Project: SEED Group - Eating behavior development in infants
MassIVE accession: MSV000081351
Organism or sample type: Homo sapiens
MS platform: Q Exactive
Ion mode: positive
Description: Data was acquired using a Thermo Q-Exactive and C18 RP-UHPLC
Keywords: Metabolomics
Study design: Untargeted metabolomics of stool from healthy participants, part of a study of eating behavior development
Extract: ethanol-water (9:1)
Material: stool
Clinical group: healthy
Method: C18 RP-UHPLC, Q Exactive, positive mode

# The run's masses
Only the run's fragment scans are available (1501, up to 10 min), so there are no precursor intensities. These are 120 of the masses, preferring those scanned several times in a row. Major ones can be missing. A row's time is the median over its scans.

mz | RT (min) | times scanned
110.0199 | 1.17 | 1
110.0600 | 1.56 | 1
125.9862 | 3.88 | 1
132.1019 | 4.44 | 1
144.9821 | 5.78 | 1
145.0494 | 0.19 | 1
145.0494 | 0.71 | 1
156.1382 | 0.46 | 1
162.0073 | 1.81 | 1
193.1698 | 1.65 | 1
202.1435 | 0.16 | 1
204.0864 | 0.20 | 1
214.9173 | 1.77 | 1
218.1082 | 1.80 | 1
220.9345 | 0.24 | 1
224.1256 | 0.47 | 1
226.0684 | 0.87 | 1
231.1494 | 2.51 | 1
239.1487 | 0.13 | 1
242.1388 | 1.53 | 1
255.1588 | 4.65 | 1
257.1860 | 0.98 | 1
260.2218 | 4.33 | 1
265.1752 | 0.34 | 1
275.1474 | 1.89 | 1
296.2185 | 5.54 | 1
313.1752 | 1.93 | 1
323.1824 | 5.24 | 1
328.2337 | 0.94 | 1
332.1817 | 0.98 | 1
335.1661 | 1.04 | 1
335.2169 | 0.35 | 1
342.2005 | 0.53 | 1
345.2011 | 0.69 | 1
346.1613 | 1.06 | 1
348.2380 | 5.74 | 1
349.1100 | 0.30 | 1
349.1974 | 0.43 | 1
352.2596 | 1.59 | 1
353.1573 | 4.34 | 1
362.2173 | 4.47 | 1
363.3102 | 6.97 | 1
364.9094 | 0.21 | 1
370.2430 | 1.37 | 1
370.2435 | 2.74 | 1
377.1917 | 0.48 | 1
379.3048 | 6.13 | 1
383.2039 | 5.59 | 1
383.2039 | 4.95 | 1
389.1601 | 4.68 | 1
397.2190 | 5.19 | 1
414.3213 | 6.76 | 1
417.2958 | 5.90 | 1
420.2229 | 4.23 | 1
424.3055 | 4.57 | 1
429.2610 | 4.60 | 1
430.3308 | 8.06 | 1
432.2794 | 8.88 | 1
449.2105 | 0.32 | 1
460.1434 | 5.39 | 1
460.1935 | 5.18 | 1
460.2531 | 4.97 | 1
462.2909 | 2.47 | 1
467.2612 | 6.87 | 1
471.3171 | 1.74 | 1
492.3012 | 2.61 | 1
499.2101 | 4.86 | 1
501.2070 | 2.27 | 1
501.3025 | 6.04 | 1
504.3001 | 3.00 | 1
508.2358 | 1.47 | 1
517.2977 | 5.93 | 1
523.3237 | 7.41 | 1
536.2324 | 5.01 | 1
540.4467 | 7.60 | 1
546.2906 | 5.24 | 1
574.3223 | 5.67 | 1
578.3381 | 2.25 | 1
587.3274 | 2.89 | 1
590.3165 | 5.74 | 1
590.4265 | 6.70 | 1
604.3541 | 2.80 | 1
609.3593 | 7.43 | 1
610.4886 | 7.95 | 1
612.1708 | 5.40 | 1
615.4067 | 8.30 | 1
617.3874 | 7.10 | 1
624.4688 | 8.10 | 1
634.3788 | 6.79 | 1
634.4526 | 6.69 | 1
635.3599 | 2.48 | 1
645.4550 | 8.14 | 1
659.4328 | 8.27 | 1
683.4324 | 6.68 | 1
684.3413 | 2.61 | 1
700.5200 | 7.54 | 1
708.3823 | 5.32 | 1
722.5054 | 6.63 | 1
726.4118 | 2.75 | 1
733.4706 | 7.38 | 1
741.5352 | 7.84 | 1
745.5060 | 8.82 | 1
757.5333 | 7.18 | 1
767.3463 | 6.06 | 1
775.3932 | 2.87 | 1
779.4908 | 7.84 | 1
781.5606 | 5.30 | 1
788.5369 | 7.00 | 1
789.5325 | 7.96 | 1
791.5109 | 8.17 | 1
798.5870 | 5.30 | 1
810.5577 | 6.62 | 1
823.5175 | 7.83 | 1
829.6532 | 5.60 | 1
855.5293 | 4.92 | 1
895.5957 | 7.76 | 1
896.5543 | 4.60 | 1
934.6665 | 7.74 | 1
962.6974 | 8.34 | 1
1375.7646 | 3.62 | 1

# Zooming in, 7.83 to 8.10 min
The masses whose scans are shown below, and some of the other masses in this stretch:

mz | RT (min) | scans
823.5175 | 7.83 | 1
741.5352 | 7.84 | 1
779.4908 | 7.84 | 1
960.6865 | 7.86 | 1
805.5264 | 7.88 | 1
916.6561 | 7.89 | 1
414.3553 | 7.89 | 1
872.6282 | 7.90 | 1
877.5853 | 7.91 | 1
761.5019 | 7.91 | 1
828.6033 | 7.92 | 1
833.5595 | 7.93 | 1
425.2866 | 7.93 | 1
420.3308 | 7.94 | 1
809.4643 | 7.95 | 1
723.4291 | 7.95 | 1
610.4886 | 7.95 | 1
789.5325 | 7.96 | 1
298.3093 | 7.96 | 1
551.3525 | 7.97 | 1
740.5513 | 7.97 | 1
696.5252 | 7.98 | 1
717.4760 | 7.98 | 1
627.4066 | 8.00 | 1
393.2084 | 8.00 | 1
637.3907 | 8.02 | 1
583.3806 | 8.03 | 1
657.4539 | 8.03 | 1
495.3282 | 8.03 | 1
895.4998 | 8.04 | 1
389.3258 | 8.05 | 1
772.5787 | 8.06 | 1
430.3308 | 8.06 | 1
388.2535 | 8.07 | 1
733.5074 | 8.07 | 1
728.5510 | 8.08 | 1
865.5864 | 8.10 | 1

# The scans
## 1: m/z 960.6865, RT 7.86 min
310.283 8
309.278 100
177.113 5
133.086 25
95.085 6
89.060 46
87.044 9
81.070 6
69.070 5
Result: By mass alone: 95.085 C7H11+, 89.060 C4H9O2+, 87.044 C4H7O2+, 81.070 C6H9+.

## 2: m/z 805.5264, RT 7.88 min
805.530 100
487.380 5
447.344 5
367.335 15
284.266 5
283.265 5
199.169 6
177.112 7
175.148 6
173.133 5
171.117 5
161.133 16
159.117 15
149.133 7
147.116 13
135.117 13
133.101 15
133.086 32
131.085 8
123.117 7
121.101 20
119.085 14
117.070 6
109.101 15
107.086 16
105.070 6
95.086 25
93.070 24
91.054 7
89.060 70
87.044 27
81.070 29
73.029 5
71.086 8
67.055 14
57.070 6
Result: Tentative composition C40H78NaO14+. This ion alone may not settle the call.
Fragment ions: 57.070 C4H9+; 67.055 C5H7+; 71.086 C5H11+; 73.029 C3H5O2+; 81.070 C6H9+; 87.044 C4H7O2+; 89.060 C4H9O2+; 91.054 C7H7+; 93.070 C7H9+; 95.086 C7H11+; 105.070 C8H9+; 107.086 C8H11+; 109.101 C8H13+; 117.070 C9H9+; 119.085 C9H11+; 121.101 C9H13+; 123.117 C9H15+; 131.085 C10H11+; 135.117 C10H15+; 147.116 C11H15+; 149.133 C11H17+; 159.117 C12H15+; 161.133 C12H17+; 171.117 C13H15+; 173.133 C13H17+; 175.148 C13H19+; 177.112 C8H17O4+; 199.169 C12H23O2+; 447.344 C26H48NaO4+; 805.530 precursor

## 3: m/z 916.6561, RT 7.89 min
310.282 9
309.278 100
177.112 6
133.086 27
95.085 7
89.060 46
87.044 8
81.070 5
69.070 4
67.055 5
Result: Likely CCCCCCCCC=CCCCCCCCC(=O)OCCOCCOCCOCCOCCOCCOCCOCCOCCOCCOCCOCCOCCOCCO or a close isomer (C46H90O16, [M+NH4]+).
Fragment ions: 67.055 C5H7+; 69.070 C5H9+; 81.070 C6H9+; 87.044 C4H7O2+; 89.060 C4H9O2+; 95.085 C7H11+; 177.112 C8H17O4+; 309.278 C20H37O2+

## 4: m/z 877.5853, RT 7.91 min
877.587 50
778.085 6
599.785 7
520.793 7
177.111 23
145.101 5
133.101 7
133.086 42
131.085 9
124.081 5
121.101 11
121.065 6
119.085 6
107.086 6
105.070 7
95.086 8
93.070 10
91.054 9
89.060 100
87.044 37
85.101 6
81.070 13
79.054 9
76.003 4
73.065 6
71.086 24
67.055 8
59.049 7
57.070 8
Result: By mass alone: 145.101 C11H13+, 131.085 C10H11+, 121.101 C9H13+, 121.065 C8H9O+, 119.085 C9H11+, 107.086 C8H11+, 105.070 C8H9+, 95.086 C7H11+, 93.070 C7H9+, 91.054 C7H7+, 89.060 C4H9O2+, 87.044 C4H7O2+, 85.101 C6H13+, 81.070 C6H9+, 79.054 C6H7+, 73.065 C4H9O+, 71.086 C5H11+, 67.055 C5H7+, 59.049 C3H7O+, 57.070 C4H9+.

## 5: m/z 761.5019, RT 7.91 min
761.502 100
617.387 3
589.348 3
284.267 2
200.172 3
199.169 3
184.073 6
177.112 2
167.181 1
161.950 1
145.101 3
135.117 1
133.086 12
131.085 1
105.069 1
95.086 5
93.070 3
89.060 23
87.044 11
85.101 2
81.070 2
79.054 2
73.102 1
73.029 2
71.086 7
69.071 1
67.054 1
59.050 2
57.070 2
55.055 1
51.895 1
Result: Ion C38H74NaO13+, likely [M+Na]+ of C38H74O13; structure open. This ion alone may not settle the call.
Fragment ions: 55.055 C4H7+; 57.070 C4H9+; 59.050 C3H7O+; 67.054 C5H7+; 69.071 C5H9+; 71.086 C5H11+; 73.029 C3H5O2+; 73.102 C5H13+; 79.054 C6H7+; 81.070 C6H9+; 85.101 C6H13+; 87.044 C4H7O2+; 89.060 C4H9O2+; 93.070 C7H9+; 95.086 C7H11+; 105.069 C8H9+; 131.085 C10H11+; 135.117 C10H15+; 145.101 C11H13+; 177.112 C8H17O4+; 199.169 C12H23O2+; 617.387 C30H58NaO11+; 761.502 precursor

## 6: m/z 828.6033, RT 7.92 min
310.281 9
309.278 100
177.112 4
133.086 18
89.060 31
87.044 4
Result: [M+NH4]+ of C42H82O14; a weak lead is CCCCCCCCC=CCCCCCCCC(=O)OCCOCCOCCOCCOCCOCCOCCOCCOCCOCCOCCOCCO or something close to it.
Fragment ions: 87.044 C4H7O2+; 89.060 C4H9O2+; 177.112 C8H17O4+; 309.278 C20H37O2+

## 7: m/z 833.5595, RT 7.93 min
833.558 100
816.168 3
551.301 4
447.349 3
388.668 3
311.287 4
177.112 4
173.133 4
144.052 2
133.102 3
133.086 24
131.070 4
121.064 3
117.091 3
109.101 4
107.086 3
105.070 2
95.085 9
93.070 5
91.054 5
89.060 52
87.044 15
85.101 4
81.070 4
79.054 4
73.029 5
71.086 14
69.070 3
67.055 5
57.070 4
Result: Elutes with scan 6, and the two masses fit one molecule, C42H82O14, as [M+NH4]+ there and [M+Na]+ here. The ion is then C42H82NaO14+.
Fragment ions: 57.070 C4H9+; 67.055 C5H7+; 69.070 C5H9+; 71.086 C5H11+; 73.029 C3H5O2+; 79.054 C6H7+; 81.070 C6H9+; 85.101 C6H13+; 87.044 C4H7O2+; 89.060 C4H9O2+; 91.054 C7H7+; 93.070 C7H9+; 95.085 C7H11+; 105.070 C8H9+; 107.086 C8H11+; 109.101 C8H13+; 117.091 C6H13O2+; 121.064 C8H9O+; 131.070 C6H11O3+; 173.133 C13H17+; 177.112 C8H17O4+; 447.349 C28H47O4+; 833.558 precursor

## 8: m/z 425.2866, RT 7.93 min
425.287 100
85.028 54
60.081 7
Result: Ion C22H42NaO6+, likely [M+Na]+ of C22H42O6; structure open. This ion alone may not settle the call.
Fragment ions: 85.028 C4H5O2+; 425.287 precursor

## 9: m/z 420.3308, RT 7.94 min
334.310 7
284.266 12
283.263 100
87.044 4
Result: Comes out with scan 8, and together they fit one molecule, C22H42O6, as [M+Na]+ there and [M+NH4]+ here. The ion is then C22H46NO6+.
Fragment ions: 87.044 C4H7O2+; 283.263 C18H35O2+
Possible structures for C22H42O6 [M+NH4]+ (probability): 2-[2-(2-hexadecanoyloxyethoxy)ethoxy]acetic acid, CCCCCCCCCCCCCCCC(=O)OCCOCCOCC(=O)O 37%; Span 40, CCCCCCCCCCCCCCCC(=O)OCC(O)C1OCC(O)C1O 8%; none of these 55%

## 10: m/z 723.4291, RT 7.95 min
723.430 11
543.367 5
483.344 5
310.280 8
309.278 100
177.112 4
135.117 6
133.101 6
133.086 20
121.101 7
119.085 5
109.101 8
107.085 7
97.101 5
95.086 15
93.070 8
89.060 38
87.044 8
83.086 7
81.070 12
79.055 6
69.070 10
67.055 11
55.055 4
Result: Tentative composition C39H63O12+. A better scan would help confirm this.
Fragment ions: 55.055 C4H7+; 67.055 C5H7+; 69.070 C5H9+; 79.055 C6H7+; 81.070 C6H9+; 83.086 C6H11+; 87.044 C4H7O2+; 89.060 C4H9O2+; 93.070 C7H9+; 95.086 C7H11+; 97.101 C7H13+; 107.085 C8H11+; 109.101 C8H13+; 119.085 C9H11+; 121.101 C9H13+; 135.117 C10H15+; 177.112 C8H17O4+; 309.278 C20H37O2+; 543.367 C33H51O6+; 723.430 precursor

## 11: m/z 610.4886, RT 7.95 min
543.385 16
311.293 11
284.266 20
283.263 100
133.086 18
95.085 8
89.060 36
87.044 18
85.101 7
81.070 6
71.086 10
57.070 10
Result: Ion C32H68NO9+, likely [M+NH4]+ of C32H64O9; structure open.
Fragment ions: 57.070 C4H9+; 71.086 C5H11+; 81.070 C6H9+; 85.101 C6H13+; 87.044 C4H7O2+; 95.085 C7H11+; 283.263 C18H35O2+; 311.293 C20H39O2+
Possible structures for C32H64O9 [M+NH4]+ (probability): CCCCCCCCCCCCCCCC(=O)OCCOCCOCCOCCOCCOCCOCCOCC 49%; CCCCCCCCCCCCCCCCCC(=O)OCCOCCOCCOCCOCCOCCOCCO 8%; none of these 43%

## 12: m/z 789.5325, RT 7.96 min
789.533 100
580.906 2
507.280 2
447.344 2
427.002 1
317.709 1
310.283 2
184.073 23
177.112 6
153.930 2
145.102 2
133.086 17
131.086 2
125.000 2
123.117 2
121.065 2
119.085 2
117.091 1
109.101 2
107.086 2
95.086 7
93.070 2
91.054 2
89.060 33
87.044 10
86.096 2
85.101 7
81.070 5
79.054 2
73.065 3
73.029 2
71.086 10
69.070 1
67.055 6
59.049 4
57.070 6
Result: By mass alone: 131.086 C10H11+, 121.065 C8H9O+, 119.085 C9H11+, 109.101 C8H13+, 107.086 C8H11+, 95.086 C7H11+, 93.070 C7H9+, 91.054 C7H7+, 89.060 C4H9O2+, 87.044 C4H7O2+, 86.096 C5H12N+, 85.101 C6H13+, 81.070 C6H9+, 79.054 C6H7+, 73.065 C4H9O+, 73.029 C3H5O2+, 71.086 C5H11+, 67.055 C5H7+, 59.049 C3H7O+, 57.070 C4H9+.

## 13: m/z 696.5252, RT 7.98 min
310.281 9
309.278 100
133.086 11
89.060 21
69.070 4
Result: [M+NH4]+ of C36H70O11; a weak lead is CCCCCCCCC=CCCCCCCCC(=O)OCCOCCOCCOCCOCCOCCOCCOCCOCCO or something close to it. Class: Fatty Acyls.
Fragment ions: 69.070 C5H9+; 89.060 C4H9O2+; 309.278 C20H37O2+

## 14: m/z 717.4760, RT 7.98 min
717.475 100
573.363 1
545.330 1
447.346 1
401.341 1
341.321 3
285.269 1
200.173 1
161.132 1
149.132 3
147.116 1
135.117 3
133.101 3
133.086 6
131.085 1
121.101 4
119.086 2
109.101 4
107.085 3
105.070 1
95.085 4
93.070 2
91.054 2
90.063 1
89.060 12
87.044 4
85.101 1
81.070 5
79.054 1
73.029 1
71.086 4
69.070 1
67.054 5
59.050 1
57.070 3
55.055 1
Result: [M+Na]+ of C36H70O12; best candidate, uncertain: CCCCCCCCCC(=O)OCCOCCOCCOCCOCCOCCOCCOCCOCCOC(=O)CCCCCCC. This ion alone may not settle the call.
Fragment ions: 55.055 C4H7+; 57.070 C4H9+; 59.050 C3H7O+; 67.054 C5H7+; 69.070 C5H9+; 71.086 C5H11+; 73.029 C3H5O2+; 79.054 C6H7+; 81.070 C6H9+; 85.101 C6H13+; 87.044 C4H7O2+; 89.060 C4H9O2+; 91.054 C7H7+; 93.070 C7H9+; 95.085 C7H11+; 105.070 C8H9+; 107.085 C8H11+; 109.101 C8H13+; 119.086 C9H11+; 121.101 C9H13+; 131.085 C10H11+; 135.117 C10H15+; 147.116 C11H15+; 149.132 C11H17+; 161.132 C12H17+; 341.321 C25H41+; 447.346 C26H48NaO4+; 545.330 C26H50NaO10+; 573.363 C28H54NaO10+; 717.475 precursor

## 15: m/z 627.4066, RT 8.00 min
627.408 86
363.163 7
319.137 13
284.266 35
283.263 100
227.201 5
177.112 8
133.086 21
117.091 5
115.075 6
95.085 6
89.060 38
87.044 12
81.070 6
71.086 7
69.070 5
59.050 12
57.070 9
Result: Tentative composition C32H60NaO10+.
Fragment ions: 57.070 C4H9+; 59.050 C3H7O+; 69.070 C5H9+; 71.086 C5H11+; 81.070 C6H9+; 87.044 C4H7O2+; 89.060 C4H9O2+; 95.085 C7H11+; 115.075 C6H11O2+; 117.091 C6H13O2+; 177.112 C8H17O4+; 227.201 C14H27O2+; 283.263 C18H35O2+; 319.137 C12H24NaO8+; 363.163 C14H28NaO9+; 627.408 precursor
Possible structures for C32H60O10 [M+Na]+ (probability): Tween 80, CCCCCCCCC=CCCCCCCCC(=O)OCCOCC(OCCO)C1OCC(OCCO)C1OCCO 14%; CCCCCCCCC=CCCCCCCCC(=O)OCCOCCOCCOCCOCCOCCOCC(=O)O (in silico) 3%; none of these 83%

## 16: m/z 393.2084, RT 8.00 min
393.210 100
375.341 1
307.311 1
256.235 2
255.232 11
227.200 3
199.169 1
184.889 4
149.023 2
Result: Composition C16H34NaO9+; not identified further. This ion alone may not settle the call.

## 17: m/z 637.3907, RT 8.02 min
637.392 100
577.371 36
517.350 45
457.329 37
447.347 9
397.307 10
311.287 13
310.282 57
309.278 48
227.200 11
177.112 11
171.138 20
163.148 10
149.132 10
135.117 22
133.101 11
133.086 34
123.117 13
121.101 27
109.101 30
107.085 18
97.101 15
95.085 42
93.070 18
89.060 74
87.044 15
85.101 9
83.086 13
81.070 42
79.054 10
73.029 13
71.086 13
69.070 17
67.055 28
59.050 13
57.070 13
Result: Tentative composition C33H58NaO10+. The call may need more than this one scan.
Fragment ions: 57.070 C4H9+; 59.050 C3H7O+; 67.055 C5H7+; 69.070 C5H9+; 71.086 C5H11+; 73.029 C3H5O2+; 79.054 C6H7+; 81.070 C6H9+; 83.086 C6H11+; 85.101 C6H13+; 87.044 C4H7O2+; 89.060 C4H9O2+; 93.070 C7H9+; 95.085 C7H11+; 97.101 C7H13+; 107.085 C8H11+; 109.101 C8H13+; 121.101 C9H13+; 123.117 C9H15+; 135.117 C10H15+; 149.132 C11H17+; 163.148 C12H19+; 171.138 C10H19O2+; 177.112 C8H17O4+; 227.200 C14H27O2+; 309.278 C20H37O2+; 397.307 C25H42NaO2+; 447.347 C28H47O4+; 457.329 C27H46NaO4+; 577.371 C31H54NaO8+ (loss of C2H4O2); 637.392 precursor

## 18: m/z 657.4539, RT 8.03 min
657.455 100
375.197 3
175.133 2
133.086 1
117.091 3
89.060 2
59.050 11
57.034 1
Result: Ion C34H66NaO10+, likely [M+Na]+ of C34H66O10; structure open. Class: Fatty Acyls. This ion alone may not settle the call.
Fragment ions: 57.034 C3H5O+; 59.050 C3H7O+; 117.091 C6H13O2+; 175.133 C9H19O3+; 657.455 precursor

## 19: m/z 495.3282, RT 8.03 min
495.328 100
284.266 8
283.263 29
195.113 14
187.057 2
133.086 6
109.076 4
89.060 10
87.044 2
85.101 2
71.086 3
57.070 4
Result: Tentative composition C26H48NaO7+.
Fragment ions: 57.070 C4H9+; 71.086 C5H11+; 85.101 C6H13+; 87.044 C4H7O2+; 187.057 C6H12NaO5+; 283.263 C18H35O2+; 495.328 precursor

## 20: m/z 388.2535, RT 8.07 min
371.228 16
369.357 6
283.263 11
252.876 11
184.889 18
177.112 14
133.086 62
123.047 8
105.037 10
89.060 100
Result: [M+NH4]+ of C16H34O9, probably Octaethylene glycol, OCCOCCOCCOCCOCCOCCOCCOCCO. Class: Organooxygen compounds.
Fragment ions: 89.060 C4H9O2+ from *CCOCCO; 177.112 C8H17O4+ from *CCOCCOCCOCCO; 371.228 C16H35O9+ (loss of NH3)
Possible structures for C16H34O9 [M+NH4]+ (probability): Octaethylene glycol, OCCOCCOCCOCCOCCOCCOCCOCCO 90%; none of these 10%

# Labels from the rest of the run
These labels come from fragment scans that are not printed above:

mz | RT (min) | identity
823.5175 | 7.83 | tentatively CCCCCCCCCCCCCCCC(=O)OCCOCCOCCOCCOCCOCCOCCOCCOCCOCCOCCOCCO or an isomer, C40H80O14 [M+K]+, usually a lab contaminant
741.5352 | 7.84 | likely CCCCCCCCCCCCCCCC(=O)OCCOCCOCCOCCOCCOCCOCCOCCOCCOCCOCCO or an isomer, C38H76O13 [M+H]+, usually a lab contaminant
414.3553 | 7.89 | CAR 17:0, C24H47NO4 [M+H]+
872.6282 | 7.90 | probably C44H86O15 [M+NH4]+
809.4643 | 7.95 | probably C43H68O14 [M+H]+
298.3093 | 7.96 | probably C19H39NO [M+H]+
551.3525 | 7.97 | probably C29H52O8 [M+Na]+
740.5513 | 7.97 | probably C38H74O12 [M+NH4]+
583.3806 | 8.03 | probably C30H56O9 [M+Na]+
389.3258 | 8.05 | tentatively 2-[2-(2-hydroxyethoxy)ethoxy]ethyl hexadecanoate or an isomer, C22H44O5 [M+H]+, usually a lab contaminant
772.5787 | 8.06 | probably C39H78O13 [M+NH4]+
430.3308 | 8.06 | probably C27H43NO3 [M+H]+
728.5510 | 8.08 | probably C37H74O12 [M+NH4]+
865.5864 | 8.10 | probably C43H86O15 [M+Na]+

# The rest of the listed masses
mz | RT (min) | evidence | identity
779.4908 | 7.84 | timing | probably [M+K]+ of the molecule that gives 741.5352 (C38H76O13), usually a lab contaminant
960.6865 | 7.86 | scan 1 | unassigned
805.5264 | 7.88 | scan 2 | tentatively C40H78NaO14+
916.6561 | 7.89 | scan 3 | likely CCCCCCCCC=CCCCCCCCC(=O)OCCOCCOCCOCCOCCOCCOCCOCCOCCOCCOCCOCCOCCOCCO or an isomer, C46H90O16 [M+NH4]+, usually a lab contaminant
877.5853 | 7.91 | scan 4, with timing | probably [M+Na]+ of the molecule that gives 872.6282 (C44H86O15)
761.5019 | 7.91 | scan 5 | probably C38H74O13 [M+Na]+
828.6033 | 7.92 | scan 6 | tentatively CCCCCCCCC=CCCCCCCCC(=O)OCCOCCOCCOCCOCCOCCOCCOCCOCCOCCOCCOCCO or an isomer, C42H82O14 [M+NH4]+, usually a lab contaminant
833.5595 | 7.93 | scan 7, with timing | probably [M+Na]+ of the molecule that gives 828.6033 (C42H82O14), usually a lab contaminant
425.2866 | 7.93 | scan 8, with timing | probably [M+Na]+ of the molecule that gives 420.3308 (C22H42O6)
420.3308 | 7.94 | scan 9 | probably C22H42O6 [M+NH4]+
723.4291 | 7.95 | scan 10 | tentatively C39H63O12+
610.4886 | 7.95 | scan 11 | probably C32H64O9 [M+NH4]+
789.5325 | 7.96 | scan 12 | unassigned
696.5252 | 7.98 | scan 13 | tentatively CCCCCCCCC=CCCCCCCCC(=O)OCCOCCOCCOCCOCCOCCOCCOCCOCCO or an isomer, C36H70O11 [M+NH4]+, usually a lab contaminant
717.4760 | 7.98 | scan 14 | tentatively CCCCCCCCCC(=O)OCCOCCOCCOCCOCCOCCOCCOCCOCCOC(=O)CCCCCCC, C36H70O12 [M+Na]+, usually a lab contaminant
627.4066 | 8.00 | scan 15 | tentatively C32H60NaO10+
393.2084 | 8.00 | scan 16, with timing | probably [M+Na]+ of the molecule that gives 388.2535 (likely Octaethylene glycol), usually a lab contaminant
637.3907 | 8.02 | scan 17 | tentatively C33H58NaO10+
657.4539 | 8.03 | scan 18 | probably C34H66O10 [M+Na]+
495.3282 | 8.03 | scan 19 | tentatively C26H48NaO7+
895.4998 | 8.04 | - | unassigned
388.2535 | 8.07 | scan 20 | likely Octaethylene glycol, C16H34O9 [M+NH4]+, usually a lab contaminant
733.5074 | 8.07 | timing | probably [M+Na]+ of the molecule that gives 728.5510 (C37H74O12)

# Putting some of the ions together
- At 7.84 min, 2 masses probably come from one molecule, likely CCCCCCCCCCCCCCCC(=O)OCCOCCOCCOCCOCCOCCOCCOCCOCCOCCOCCO or an isomer (C38H76O13), usually a lab contaminant: 741.5352 [M+H]+ and 779.4908 [M+K]+.
- At 7.90 min, 2 masses probably come from one molecule, C44H86O15: 872.6282 [M+NH4]+ and 877.5853 [M+Na]+.
- At 7.92 min, 2 masses probably come from one molecule, tentatively CCCCCCCCC=CCCCCCCCC(=O)OCCOCCOCCOCCOCCOCCOCCOCCOCCOCCOCCOCCO or an isomer (C42H82O14), usually a lab contaminant: 828.6033 [M+NH4]+ and 833.5595 [M+Na]+.
- At 7.94 min, 2 masses probably come from one molecule, C22H42O6: 420.3308 [M+NH4]+ and 425.2866 [M+Na]+.
- At 8.07 min, 2 masses probably come from one molecule, likely Octaethylene glycol (C16H34O9), usually a lab contaminant: 388.2535 [M+NH4]+ and 393.2084 [M+Na]+.
- At 8.08 min, 2 masses probably come from one molecule, C37H74O12: 728.5510 [M+NH4]+ and 733.5074 [M+Na]+.